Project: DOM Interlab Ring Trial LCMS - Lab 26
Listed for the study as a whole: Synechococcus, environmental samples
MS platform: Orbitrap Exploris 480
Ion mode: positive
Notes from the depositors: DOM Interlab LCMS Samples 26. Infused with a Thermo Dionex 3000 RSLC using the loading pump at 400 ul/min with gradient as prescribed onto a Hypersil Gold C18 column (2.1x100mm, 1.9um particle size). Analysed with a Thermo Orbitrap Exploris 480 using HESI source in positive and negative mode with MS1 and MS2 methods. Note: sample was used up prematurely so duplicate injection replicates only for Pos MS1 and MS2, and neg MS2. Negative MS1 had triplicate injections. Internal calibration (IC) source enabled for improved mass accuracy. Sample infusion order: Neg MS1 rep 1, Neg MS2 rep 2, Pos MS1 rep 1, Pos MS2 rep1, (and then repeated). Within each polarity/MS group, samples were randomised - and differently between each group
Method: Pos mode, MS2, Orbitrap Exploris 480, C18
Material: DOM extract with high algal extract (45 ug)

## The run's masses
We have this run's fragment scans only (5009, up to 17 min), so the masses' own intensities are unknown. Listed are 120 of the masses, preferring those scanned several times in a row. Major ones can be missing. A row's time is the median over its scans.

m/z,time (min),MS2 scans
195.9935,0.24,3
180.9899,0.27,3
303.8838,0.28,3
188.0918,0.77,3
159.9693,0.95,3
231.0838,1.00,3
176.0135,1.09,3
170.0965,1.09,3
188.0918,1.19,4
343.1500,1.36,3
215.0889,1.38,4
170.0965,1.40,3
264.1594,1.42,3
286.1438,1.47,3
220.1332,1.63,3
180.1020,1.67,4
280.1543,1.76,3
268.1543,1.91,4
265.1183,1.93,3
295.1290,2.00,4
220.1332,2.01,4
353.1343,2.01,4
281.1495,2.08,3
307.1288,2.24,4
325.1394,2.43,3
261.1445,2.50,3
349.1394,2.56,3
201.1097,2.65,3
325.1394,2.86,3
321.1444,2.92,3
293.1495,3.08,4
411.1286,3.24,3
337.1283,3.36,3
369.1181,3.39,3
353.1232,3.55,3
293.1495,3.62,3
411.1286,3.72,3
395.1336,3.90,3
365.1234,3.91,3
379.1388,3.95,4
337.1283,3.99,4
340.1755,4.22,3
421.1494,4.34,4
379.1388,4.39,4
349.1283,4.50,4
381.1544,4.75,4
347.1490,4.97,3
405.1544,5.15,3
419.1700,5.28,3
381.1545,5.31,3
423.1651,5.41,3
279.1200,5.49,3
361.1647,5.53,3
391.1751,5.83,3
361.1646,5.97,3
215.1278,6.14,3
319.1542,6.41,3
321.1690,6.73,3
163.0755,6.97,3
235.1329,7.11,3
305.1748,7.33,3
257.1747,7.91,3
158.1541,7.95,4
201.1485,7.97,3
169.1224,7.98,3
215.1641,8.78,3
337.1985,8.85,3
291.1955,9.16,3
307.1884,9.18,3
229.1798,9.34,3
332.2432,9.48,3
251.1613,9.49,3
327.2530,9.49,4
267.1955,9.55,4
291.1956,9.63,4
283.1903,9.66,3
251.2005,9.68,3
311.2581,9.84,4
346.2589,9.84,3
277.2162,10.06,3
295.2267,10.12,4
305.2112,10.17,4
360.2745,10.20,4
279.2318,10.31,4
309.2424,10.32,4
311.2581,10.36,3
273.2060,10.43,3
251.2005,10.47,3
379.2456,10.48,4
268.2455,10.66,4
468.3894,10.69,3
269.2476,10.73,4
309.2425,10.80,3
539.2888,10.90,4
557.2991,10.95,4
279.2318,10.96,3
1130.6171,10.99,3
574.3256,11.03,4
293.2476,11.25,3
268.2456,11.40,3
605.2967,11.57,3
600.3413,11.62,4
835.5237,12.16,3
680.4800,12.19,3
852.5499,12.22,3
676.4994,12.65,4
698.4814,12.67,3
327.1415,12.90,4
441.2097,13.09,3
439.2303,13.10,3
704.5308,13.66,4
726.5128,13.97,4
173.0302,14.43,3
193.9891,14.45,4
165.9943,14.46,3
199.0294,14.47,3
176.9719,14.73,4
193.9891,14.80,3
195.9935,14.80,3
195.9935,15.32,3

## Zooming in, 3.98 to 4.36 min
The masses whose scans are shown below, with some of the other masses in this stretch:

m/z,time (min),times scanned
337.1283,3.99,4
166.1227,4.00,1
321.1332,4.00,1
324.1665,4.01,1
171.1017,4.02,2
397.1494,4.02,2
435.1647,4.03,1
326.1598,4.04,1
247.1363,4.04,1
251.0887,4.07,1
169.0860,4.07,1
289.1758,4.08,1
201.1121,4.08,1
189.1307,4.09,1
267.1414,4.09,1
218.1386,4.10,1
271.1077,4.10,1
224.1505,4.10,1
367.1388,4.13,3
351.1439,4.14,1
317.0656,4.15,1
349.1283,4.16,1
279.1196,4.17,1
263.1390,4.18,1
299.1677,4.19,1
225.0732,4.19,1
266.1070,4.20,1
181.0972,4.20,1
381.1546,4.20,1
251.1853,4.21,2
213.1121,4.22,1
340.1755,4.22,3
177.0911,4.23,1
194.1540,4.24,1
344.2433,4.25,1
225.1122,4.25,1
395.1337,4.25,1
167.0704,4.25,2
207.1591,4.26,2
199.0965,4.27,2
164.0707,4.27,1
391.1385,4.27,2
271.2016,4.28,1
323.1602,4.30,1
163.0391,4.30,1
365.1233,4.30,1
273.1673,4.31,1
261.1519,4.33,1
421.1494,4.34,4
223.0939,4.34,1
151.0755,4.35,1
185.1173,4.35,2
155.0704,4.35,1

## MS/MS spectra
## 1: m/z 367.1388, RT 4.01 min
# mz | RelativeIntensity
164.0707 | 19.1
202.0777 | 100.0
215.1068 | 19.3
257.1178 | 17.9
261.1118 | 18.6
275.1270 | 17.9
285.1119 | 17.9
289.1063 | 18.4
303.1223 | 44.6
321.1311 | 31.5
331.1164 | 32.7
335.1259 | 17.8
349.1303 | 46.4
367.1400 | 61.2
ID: Likely formula C18H22O8 ([M+H]+, ion C18H23O8+). Confidence 0.85.
Peak assignments: 215.1068: C14H15O2+; 257.1178: C16H17O3+; 261.1118: C15H17O4+; 275.1270: C16H19O4+ (loss of C2H4O4); 285.1119: C17H17O4+; 289.1063: C16H17O5+ (loss of C2H6O3); 303.1223: C17H19O5+ (loss of CH2O2 + H2O); 367.1400: C18H23O8+ (precursor)

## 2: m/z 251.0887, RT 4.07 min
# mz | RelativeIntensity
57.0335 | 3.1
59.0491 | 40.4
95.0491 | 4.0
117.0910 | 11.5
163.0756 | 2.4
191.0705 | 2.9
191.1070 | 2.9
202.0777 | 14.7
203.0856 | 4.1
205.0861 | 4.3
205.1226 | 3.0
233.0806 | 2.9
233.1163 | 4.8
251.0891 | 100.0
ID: Best ion formula, uncertain: C11H16NaO5+. This ion alone may not settle the call. Confidence 0.79.
Peak assignments: 57.0335: C3H5O+; 59.0491: C3H7O+; 95.0491: C6H7O+; 117.0910: C6H13O2+; 163.0756: C10H11O2+; 191.0705: C11H11O3+; 251.0891: C11H16NaO5+ (precursor)

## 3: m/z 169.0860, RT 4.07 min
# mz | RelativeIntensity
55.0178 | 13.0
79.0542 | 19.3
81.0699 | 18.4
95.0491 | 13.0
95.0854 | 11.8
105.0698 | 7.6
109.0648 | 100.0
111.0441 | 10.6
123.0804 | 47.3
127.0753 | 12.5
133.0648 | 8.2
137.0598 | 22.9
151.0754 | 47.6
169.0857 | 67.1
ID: Ion formula C9H13O3+; adduct and structure open. Confidence 1.00.
Ranked candidates for C9H12O3 [M+H]+: 3-methyl-2-(3-oxobutyl)-2H-furan-5-one, CC(=O)CCC1OC(=O)C=C1C, p=9%; Epoxyoxophorone, CC1(C)CC(=O)C2OC2(C)C1=O, p=4%; 2-(3-oxobutyl)cyclopentane-1,3-dione, CC(=O)CCC1C(=O)CCC1=O, p=3%; CC(=O)CCC1=C(C)COC1=O (in silico), p=3%; not listed, p=81%
Peak assignments: 55.0178: C3H3O+; 79.0542: C6H7+ (loss of C3H6O3); 81.0699: C6H9+ (loss of C3H4O3); 95.0491: C6H7O+ (loss of C3H6O2); 95.0854: C7H11+ (loss of C2H2O3); 105.0698: C8H9+ (loss of CH2O2 + H2O); 109.0648: C7H9O+ (loss of C2H4O2); 111.0441: C6H7O2+ (loss of C3H6O); 127.0753: C7H11O2+ (loss of C2H2O); 133.0648: C9H9O+ (loss of 2 H2O); 137.0598: C8H9O2+ (loss of CH4O); 151.0754: C9H11O2+ (loss of H2O); 169.0857: C9H13O3+ (precursor)

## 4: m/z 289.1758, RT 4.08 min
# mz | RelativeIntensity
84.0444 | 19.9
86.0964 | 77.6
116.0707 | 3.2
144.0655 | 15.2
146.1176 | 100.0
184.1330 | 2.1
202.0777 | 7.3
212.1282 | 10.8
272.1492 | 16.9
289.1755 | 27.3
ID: Likely formula C13H24N2O5 ([M+H]+, ion C13H25N2O5+). Confidence 1.00. Class: Carboxylic acids and derivatives.
Ranked candidates for C13H24N2O5 [M+H]+: COC(=O)C(N)CCC(=O)NC(CC(C)C)C(=O)OC (in silico), p=13%; not listed, p=87%
Peak assignments: 84.0444: C4H6NO+; 86.0964: C5H12N+; 144.0655: C6H10NO3+; 146.1176: C7H16NO2+; 212.1282: C11H18NO3+ (loss of C2H7NO2); 272.1492: C13H22NO5+ (loss of NH3); 289.1755: C13H25N2O5+ (precursor)

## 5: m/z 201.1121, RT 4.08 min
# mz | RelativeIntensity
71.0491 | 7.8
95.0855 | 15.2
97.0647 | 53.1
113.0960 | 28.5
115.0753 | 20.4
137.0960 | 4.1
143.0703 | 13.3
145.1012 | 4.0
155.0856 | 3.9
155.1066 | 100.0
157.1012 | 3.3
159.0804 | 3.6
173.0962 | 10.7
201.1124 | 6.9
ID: Ion formula C10H17O4+; adduct and structure open. Confidence 0.99.
Peak assignments: 71.0491: C4H7O+; 95.0855: C7H11+; 97.0647: C6H9O+; 113.0960: C7H13O+ (loss of C3H4O3); 115.0753: C6H11O2+ (loss of C4H6O2); 137.0960: C9H13O+ (loss of CH2O2 + H2O); 143.0703: C7H11O3+ (loss of C3H6O); 155.1066: C9H15O2+ (loss of CH2O2); 201.1124: C10H17O4+ (precursor)

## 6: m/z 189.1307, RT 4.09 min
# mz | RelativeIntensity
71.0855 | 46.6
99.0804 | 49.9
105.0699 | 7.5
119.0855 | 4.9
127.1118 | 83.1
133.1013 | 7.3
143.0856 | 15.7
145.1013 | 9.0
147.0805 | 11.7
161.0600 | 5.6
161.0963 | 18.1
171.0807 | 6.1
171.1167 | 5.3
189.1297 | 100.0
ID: Best ion formula, uncertain: C10H21OS+. The call may need more than this one scan. Confidence 0.84.
Ranked candidates for C10H21OS [M]+: CCCCCC(=O)CC[S+](C)C (in silico), p=16%; not listed, p=84%
Peak assignments: 71.0855: C5H11+; 99.0804: C6H11O+ (loss of C4H10S); 127.1118: C8H15O+ (loss of C2H6S); 189.1297: C10H21OS+ (precursor)

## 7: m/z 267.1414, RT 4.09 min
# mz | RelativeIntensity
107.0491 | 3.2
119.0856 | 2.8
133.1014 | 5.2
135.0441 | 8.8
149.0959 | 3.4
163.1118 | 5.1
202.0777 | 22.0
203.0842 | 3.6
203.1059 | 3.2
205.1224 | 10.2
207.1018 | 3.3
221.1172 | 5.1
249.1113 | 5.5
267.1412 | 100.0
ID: Fragments with one fitting formula: 163.1118 C11H15O+, 149.0959 C10H13O+, 133.1014 C10H13+, 119.0856 C9H11+, 107.0491 C7H7O+. No confident formula. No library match.

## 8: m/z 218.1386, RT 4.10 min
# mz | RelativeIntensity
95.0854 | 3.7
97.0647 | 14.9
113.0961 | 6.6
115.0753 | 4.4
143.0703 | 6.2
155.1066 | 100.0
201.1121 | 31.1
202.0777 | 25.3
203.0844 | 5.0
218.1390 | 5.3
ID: Ion formula C10H20NO4+; adduct and structure open. Confidence 1.00.
Peak assignments: 97.0647: C6H9O+; 113.0961: C7H13O+; 115.0753: C6H11O2+; 143.0703: C7H11O3+ (loss of C3H9NO); 155.1066: C9H15O2+ (loss of CH5NO2); 201.1121: C10H17O4+ (loss of NH3); 218.1390: C10H20NO4+ (precursor)

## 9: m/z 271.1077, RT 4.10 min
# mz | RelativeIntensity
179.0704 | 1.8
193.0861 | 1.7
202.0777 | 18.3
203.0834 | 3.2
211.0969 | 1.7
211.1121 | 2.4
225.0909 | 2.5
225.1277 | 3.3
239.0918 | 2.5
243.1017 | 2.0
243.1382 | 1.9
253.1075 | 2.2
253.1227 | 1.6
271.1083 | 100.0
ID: No confident formula. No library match.

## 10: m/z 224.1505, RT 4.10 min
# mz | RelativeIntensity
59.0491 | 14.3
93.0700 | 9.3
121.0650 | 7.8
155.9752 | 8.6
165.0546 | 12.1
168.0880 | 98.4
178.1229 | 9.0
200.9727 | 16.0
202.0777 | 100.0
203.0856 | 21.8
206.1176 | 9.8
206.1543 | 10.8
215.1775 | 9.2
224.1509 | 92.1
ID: Ion formula C10H18N5O+; adduct and structure open. A better scan would help confirm this.

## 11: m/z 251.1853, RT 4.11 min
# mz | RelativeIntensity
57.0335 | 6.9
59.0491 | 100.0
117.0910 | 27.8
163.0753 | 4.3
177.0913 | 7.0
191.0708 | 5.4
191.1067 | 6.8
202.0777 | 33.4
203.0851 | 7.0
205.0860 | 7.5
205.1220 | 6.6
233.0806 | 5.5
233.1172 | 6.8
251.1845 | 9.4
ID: [M+H]+ of C12H26O5; best candidate, uncertain: Tetrapropylene glycol, CC(O)COC(C)COC(C)COC(C)CO. Confidence 0.69. Class: Organooxygen compounds.
Ranked candidates for C12H26O5 [M+H]+: Tetrapropylene glycol, CC(O)COC(C)COC(C)COC(C)CO, p=69%; CC(O)COC(C)COCC(C)OCC(C)O, p=4%; not listed, p=27%
Peak assignments: 57.0335: C3H5O+; 59.0491: C3H7O+; 117.0910: C6H13O2+; 251.1845: C12H27O5+ (precursor)

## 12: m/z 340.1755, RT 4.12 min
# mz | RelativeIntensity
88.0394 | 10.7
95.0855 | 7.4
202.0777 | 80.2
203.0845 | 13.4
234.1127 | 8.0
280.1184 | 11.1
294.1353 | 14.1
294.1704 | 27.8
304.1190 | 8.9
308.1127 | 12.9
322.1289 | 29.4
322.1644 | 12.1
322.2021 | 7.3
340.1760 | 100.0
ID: Ion formula C17H26NO6+; adduct and structure open. A better scan would help confirm this.

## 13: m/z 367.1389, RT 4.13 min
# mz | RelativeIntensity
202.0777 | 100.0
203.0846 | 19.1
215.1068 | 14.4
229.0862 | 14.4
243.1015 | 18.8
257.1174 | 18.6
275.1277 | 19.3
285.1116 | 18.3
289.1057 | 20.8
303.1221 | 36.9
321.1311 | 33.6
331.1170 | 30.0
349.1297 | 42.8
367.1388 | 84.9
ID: Likely formula C18H22O8 ([M+H]+, ion C18H23O8+). Confidence 0.86.
Peak assignments: 215.1068: C14H15O2+; 229.0862: C14H13O3+; 243.1015: C15H15O3+; 257.1174: C16H17O3+; 275.1277: C16H19O4+ (loss of C2H4O4); 285.1116: C17H17O4+; 303.1221: C17H19O5+ (loss of CH2O2 + H2O); 331.1170: C18H19O6+ (loss of 2 H2O); 367.1388: C18H23O8+ (precursor)

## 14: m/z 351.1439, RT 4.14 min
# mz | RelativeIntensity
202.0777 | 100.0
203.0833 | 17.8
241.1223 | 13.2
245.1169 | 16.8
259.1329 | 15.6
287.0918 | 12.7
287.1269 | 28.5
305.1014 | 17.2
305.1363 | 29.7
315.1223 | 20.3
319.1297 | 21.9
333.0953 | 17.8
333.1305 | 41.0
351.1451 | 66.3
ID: Ion formula C18H23O7+; adduct and structure open. Confidence 1.00.
Peak assignments: 241.1223: C16H17O2+; 245.1169: C15H17O3+; 259.1329: C16H19O3+ (loss of C2H4O4); 287.0918: C16H15O5+; 287.1269: C17H19O4+ (loss of CH2O2 + H2O); 305.1014: C16H17O6+ (loss of C2H6O); 315.1223: C18H19O5+ (loss of 2 H2O); 351.1451: C18H23O7+ (precursor)

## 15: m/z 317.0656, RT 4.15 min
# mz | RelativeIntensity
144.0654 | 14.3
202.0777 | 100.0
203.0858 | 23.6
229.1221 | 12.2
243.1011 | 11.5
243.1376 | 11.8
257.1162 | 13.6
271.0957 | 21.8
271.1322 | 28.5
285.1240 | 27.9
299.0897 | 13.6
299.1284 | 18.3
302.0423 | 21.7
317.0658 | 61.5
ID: Fragments with one fitting formula: 144.0654 C6H10NO3+. Formula candidates: C17H17O2S2+, score 0.15. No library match.

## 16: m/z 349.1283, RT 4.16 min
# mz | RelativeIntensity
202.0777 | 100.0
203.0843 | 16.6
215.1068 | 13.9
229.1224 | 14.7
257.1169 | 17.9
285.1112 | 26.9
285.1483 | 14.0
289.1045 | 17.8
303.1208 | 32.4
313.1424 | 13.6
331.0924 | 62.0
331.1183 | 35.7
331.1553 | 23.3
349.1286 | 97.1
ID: Likely formula C18H20O7 ([M+H]+, ion C18H21O7+). Confidence 0.80.
Peak assignments: 215.1068: C14H15O2+; 229.1224: C15H17O2+; 257.1169: C16H17O3+ (loss of C2H4O4); 285.1112: C17H17O4+ (loss of CH2O2 + H2O); 331.1183: C18H19O6+ (loss of H2O); 349.1286: C18H21O7+ (precursor)

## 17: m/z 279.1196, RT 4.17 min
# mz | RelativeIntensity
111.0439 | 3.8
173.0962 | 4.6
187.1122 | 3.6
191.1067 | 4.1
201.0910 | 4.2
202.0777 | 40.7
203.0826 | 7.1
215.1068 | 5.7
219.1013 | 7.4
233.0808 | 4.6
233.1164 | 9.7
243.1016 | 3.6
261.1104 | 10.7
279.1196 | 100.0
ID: Ion formula C13H20NaO5+; adduct and structure open. This ion alone may not settle the call.

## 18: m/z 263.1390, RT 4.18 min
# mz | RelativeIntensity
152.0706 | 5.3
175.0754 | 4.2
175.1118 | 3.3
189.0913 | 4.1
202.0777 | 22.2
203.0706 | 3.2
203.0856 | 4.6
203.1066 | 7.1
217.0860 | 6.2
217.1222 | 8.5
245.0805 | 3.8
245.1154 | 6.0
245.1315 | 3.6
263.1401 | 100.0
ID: Best ion formula, uncertain: C14H19N2O3+.

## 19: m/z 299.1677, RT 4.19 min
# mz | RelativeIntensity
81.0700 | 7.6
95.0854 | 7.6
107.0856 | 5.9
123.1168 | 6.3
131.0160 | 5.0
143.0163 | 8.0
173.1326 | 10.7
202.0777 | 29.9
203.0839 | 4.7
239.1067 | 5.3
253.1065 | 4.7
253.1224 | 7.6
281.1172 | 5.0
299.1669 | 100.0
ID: Fragments with one fitting formula: 123.1168 C9H15+, 107.0856 C8H11+, 95.0854 C7H11+, 81.0700 C6H9+. No confident formula. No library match.

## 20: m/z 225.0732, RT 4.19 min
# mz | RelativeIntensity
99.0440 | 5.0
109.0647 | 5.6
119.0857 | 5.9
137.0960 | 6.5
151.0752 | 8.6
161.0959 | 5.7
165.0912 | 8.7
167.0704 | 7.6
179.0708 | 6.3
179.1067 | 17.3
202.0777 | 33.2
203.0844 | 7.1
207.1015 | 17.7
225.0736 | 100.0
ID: Best ion formula, uncertain: C9H14NaO5+.

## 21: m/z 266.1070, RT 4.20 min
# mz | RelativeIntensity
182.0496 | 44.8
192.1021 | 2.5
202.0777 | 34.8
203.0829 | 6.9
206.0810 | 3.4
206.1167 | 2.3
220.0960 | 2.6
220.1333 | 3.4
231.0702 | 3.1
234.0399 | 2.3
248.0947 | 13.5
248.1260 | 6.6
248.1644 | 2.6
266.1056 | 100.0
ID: Best ion formula, uncertain: C11H16N5OS+. The call may need more than this one scan.

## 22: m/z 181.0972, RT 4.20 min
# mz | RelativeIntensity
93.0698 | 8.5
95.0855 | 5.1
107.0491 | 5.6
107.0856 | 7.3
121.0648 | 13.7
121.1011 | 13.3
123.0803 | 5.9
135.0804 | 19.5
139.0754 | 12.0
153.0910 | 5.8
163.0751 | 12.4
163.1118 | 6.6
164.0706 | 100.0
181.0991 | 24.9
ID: Ion formula C9H13N2O2+; adduct and structure open. Confidence 1.00.
Peak assignments: 93.0698: C7H9+ (loss of C2H4N2O2); 95.0855: C7H11+ (loss of C2H2N2O2); 107.0491: C7H7O+ (loss of C2H6N2O); 107.0856: C8H11+ (loss of CH2N2O2); 121.0648: C8H9O+ (loss of CH4N2O); 139.0754: C8H11O2+ (loss of CH2N2); 164.0706: C9H10NO2+ (loss of NH3); 181.0991: C9H13N2O2+ (precursor)

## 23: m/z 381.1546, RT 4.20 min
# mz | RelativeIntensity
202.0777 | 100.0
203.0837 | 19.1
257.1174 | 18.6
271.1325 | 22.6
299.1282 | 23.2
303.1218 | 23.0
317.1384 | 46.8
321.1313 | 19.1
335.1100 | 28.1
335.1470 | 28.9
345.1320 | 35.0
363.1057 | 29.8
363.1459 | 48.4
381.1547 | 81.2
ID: Likely formula C19H24O8 ([M+H]+, ion C19H25O8+). Confidence 0.93.
Peak assignments: 257.1174: C16H17O3+; 271.1325: C17H19O3+; 299.1282: C18H19O4+; 303.1218: C17H19O5+ (loss of C2H6O3); 317.1384: C18H21O5+ (loss of CH2O2 + H2O); 381.1547: C19H25O8+ (precursor)

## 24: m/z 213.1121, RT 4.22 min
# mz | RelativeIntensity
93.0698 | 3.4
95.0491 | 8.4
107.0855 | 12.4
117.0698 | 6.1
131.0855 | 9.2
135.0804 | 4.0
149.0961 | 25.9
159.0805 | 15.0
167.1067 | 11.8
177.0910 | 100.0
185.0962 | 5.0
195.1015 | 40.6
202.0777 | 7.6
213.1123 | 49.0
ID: Likely formula C11H16O4 ([M+H]+, ion C11H17O4+). Confidence 0.75.
Peak assignments: 95.0491: C6H7O+; 107.0855: C8H11+; 117.0698: C9H9+; 131.0855: C10H11+; 149.0961: C10H13O+ (loss of CH2O2 + H2O); 159.0805: C11H11O+ (loss of 3 H2O); 167.1067: C10H15O2+ (loss of CH2O2); 177.0910: C11H13O2+ (loss of 2 H2O); 195.1015: C11H15O3+ (loss of H2O); 213.1123: C11H17O4+ (precursor)

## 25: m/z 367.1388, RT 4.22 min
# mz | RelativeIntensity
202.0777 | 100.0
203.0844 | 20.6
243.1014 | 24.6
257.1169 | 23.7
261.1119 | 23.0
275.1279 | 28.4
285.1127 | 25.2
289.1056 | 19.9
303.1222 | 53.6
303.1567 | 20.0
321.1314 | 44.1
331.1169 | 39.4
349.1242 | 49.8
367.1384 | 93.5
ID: Likely formula C18H22O8 ([M+H]+, ion C18H23O8+). Confidence 0.87.
Peak assignments: 243.1014: C15H15O3+; 257.1169: C16H17O3+; 261.1119: C15H17O4+; 275.1279: C16H19O4+ (loss of C2H4O4); 285.1127: C17H17O4+; 303.1222: C17H19O5+ (loss of CH2O2 + H2O); 331.1169: C18H19O6+ (loss of 2 H2O); 367.1384: C18H23O8+ (precursor)

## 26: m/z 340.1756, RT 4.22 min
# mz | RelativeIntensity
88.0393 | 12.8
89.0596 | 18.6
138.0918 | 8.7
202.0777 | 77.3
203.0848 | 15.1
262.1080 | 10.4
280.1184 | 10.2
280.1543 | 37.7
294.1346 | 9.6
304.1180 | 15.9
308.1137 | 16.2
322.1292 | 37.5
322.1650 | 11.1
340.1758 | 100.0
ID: Ion formula C17H26NO6+; adduct and structure open. A better scan would help confirm this.

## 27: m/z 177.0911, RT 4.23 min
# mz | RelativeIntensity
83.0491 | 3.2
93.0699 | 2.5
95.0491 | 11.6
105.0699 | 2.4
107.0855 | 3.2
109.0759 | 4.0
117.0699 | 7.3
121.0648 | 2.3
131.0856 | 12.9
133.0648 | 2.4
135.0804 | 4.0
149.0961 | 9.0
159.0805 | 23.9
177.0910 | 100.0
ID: Ion formula C11H13O2+; adduct and structure open. Confidence 1.00.
Peak assignments: 83.0491: C5H7O+ (loss of C6H6O); 93.0699: C7H9+ (loss of C4H4O2); 95.0491: C6H7O+ (loss of C5H6O); 105.0699: C8H9+ (loss of C3H4O2); 107.0855: C8H11+ (loss of C3H2O2); 117.0699: C9H9+ (loss of C2H4O2); 121.0648: C8H9O+ (loss of C3H4O); 131.0856: C10H11+ (loss of CH2O2); 133.0648: C9H9O+ (loss of C2H4O); 135.0804: C9H11O+ (loss of C2H2O); 149.0961: C10H13O+ (loss of CO); 159.0805: C11H11O+ (loss of H2O); 177.0910: C11H13O2+ (precursor)

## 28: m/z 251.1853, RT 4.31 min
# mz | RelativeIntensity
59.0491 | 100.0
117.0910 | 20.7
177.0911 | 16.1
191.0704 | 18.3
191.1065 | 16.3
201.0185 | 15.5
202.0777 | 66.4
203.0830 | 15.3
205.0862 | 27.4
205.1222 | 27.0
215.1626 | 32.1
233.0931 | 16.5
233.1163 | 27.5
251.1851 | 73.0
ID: Best ion formula, uncertain: C12H27O5+.

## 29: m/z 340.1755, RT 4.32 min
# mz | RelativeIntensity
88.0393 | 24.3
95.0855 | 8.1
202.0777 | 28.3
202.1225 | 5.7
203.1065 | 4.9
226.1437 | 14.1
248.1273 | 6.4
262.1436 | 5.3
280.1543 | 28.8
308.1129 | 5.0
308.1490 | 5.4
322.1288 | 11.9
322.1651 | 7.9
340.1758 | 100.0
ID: Likely formula C17H25NO6 ([M+H]+, ion C17H26NO6+). A better scan would help confirm this. Confidence 0.80.
Peak assignments: 88.0393: C3H6NO2+; 95.0855: C7H11+; 202.1225: C13H16NO+; 203.1065: C13H15O2+; 226.1437: C12H20NO3+; 248.1273: C14H18NO3+ (loss of C3H8O3); 262.1436: C15H20NO3+ (loss of C2H6O3); 280.1543: C15H22NO4+ (loss of C2H4O2); 308.1490: C16H22NO5+ (loss of CH4O); 322.1651: C17H24NO5+ (loss of H2O); 340.1758: C17H26NO6+ (precursor)

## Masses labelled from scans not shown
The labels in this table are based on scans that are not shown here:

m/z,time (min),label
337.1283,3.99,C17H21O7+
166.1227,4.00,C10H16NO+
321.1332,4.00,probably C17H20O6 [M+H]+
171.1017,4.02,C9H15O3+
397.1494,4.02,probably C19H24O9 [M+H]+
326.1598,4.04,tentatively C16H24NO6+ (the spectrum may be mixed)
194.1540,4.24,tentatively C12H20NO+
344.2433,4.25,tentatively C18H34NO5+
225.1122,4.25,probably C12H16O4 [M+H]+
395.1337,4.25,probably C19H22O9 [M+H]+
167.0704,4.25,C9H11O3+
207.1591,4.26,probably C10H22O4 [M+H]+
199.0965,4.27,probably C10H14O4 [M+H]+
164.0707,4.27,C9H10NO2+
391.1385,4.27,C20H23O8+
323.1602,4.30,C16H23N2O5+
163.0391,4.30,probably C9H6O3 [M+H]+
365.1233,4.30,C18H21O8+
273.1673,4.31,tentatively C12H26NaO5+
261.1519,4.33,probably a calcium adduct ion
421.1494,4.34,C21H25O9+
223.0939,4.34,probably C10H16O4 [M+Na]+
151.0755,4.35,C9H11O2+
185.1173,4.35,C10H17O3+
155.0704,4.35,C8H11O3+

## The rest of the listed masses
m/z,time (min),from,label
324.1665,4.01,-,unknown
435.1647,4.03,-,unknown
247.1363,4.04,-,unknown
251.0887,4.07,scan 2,tentatively C11H16NaO5+
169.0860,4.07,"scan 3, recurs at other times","C9H13O3+ (perhaps background, or a peak's tail)"
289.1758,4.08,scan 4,probably C13H24N2O5 [M+H]+
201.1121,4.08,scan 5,C10H17O4+
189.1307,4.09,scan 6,tentatively C10H21OS+
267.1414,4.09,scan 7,unknown
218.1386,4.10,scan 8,C10H20NO4+
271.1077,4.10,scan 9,unknown
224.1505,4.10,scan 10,probably C10H18N5O+
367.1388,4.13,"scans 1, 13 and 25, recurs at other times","probably C18H22O8 [M+H]+ (perhaps background, or a peak's tail)"
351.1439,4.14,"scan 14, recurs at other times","C18H23O7+ (perhaps background, or a peak's tail)"
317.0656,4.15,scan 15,unknown
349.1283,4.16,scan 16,probably C18H20O7 [M+H]+
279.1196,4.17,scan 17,probably C13H20NaO5+
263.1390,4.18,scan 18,tentatively C14H19N2O3+
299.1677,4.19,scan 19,unknown
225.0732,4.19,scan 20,tentatively C9H14NaO5+
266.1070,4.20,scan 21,tentatively C11H16N5OS+
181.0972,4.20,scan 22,C9H13N2O2+
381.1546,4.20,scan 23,probably C19H24O8 [M+H]+
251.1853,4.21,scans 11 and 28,"tentatively Tetrapropylene glycol, C12H26O5 [M+H]+, usually a lab contaminant"
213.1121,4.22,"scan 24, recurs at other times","probably C11H16O4 [M+H]+ (perhaps background, or a peak's tail)"
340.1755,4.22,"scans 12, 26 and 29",probably C17H25NO6 [M+H]+
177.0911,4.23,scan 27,C11H13O2+
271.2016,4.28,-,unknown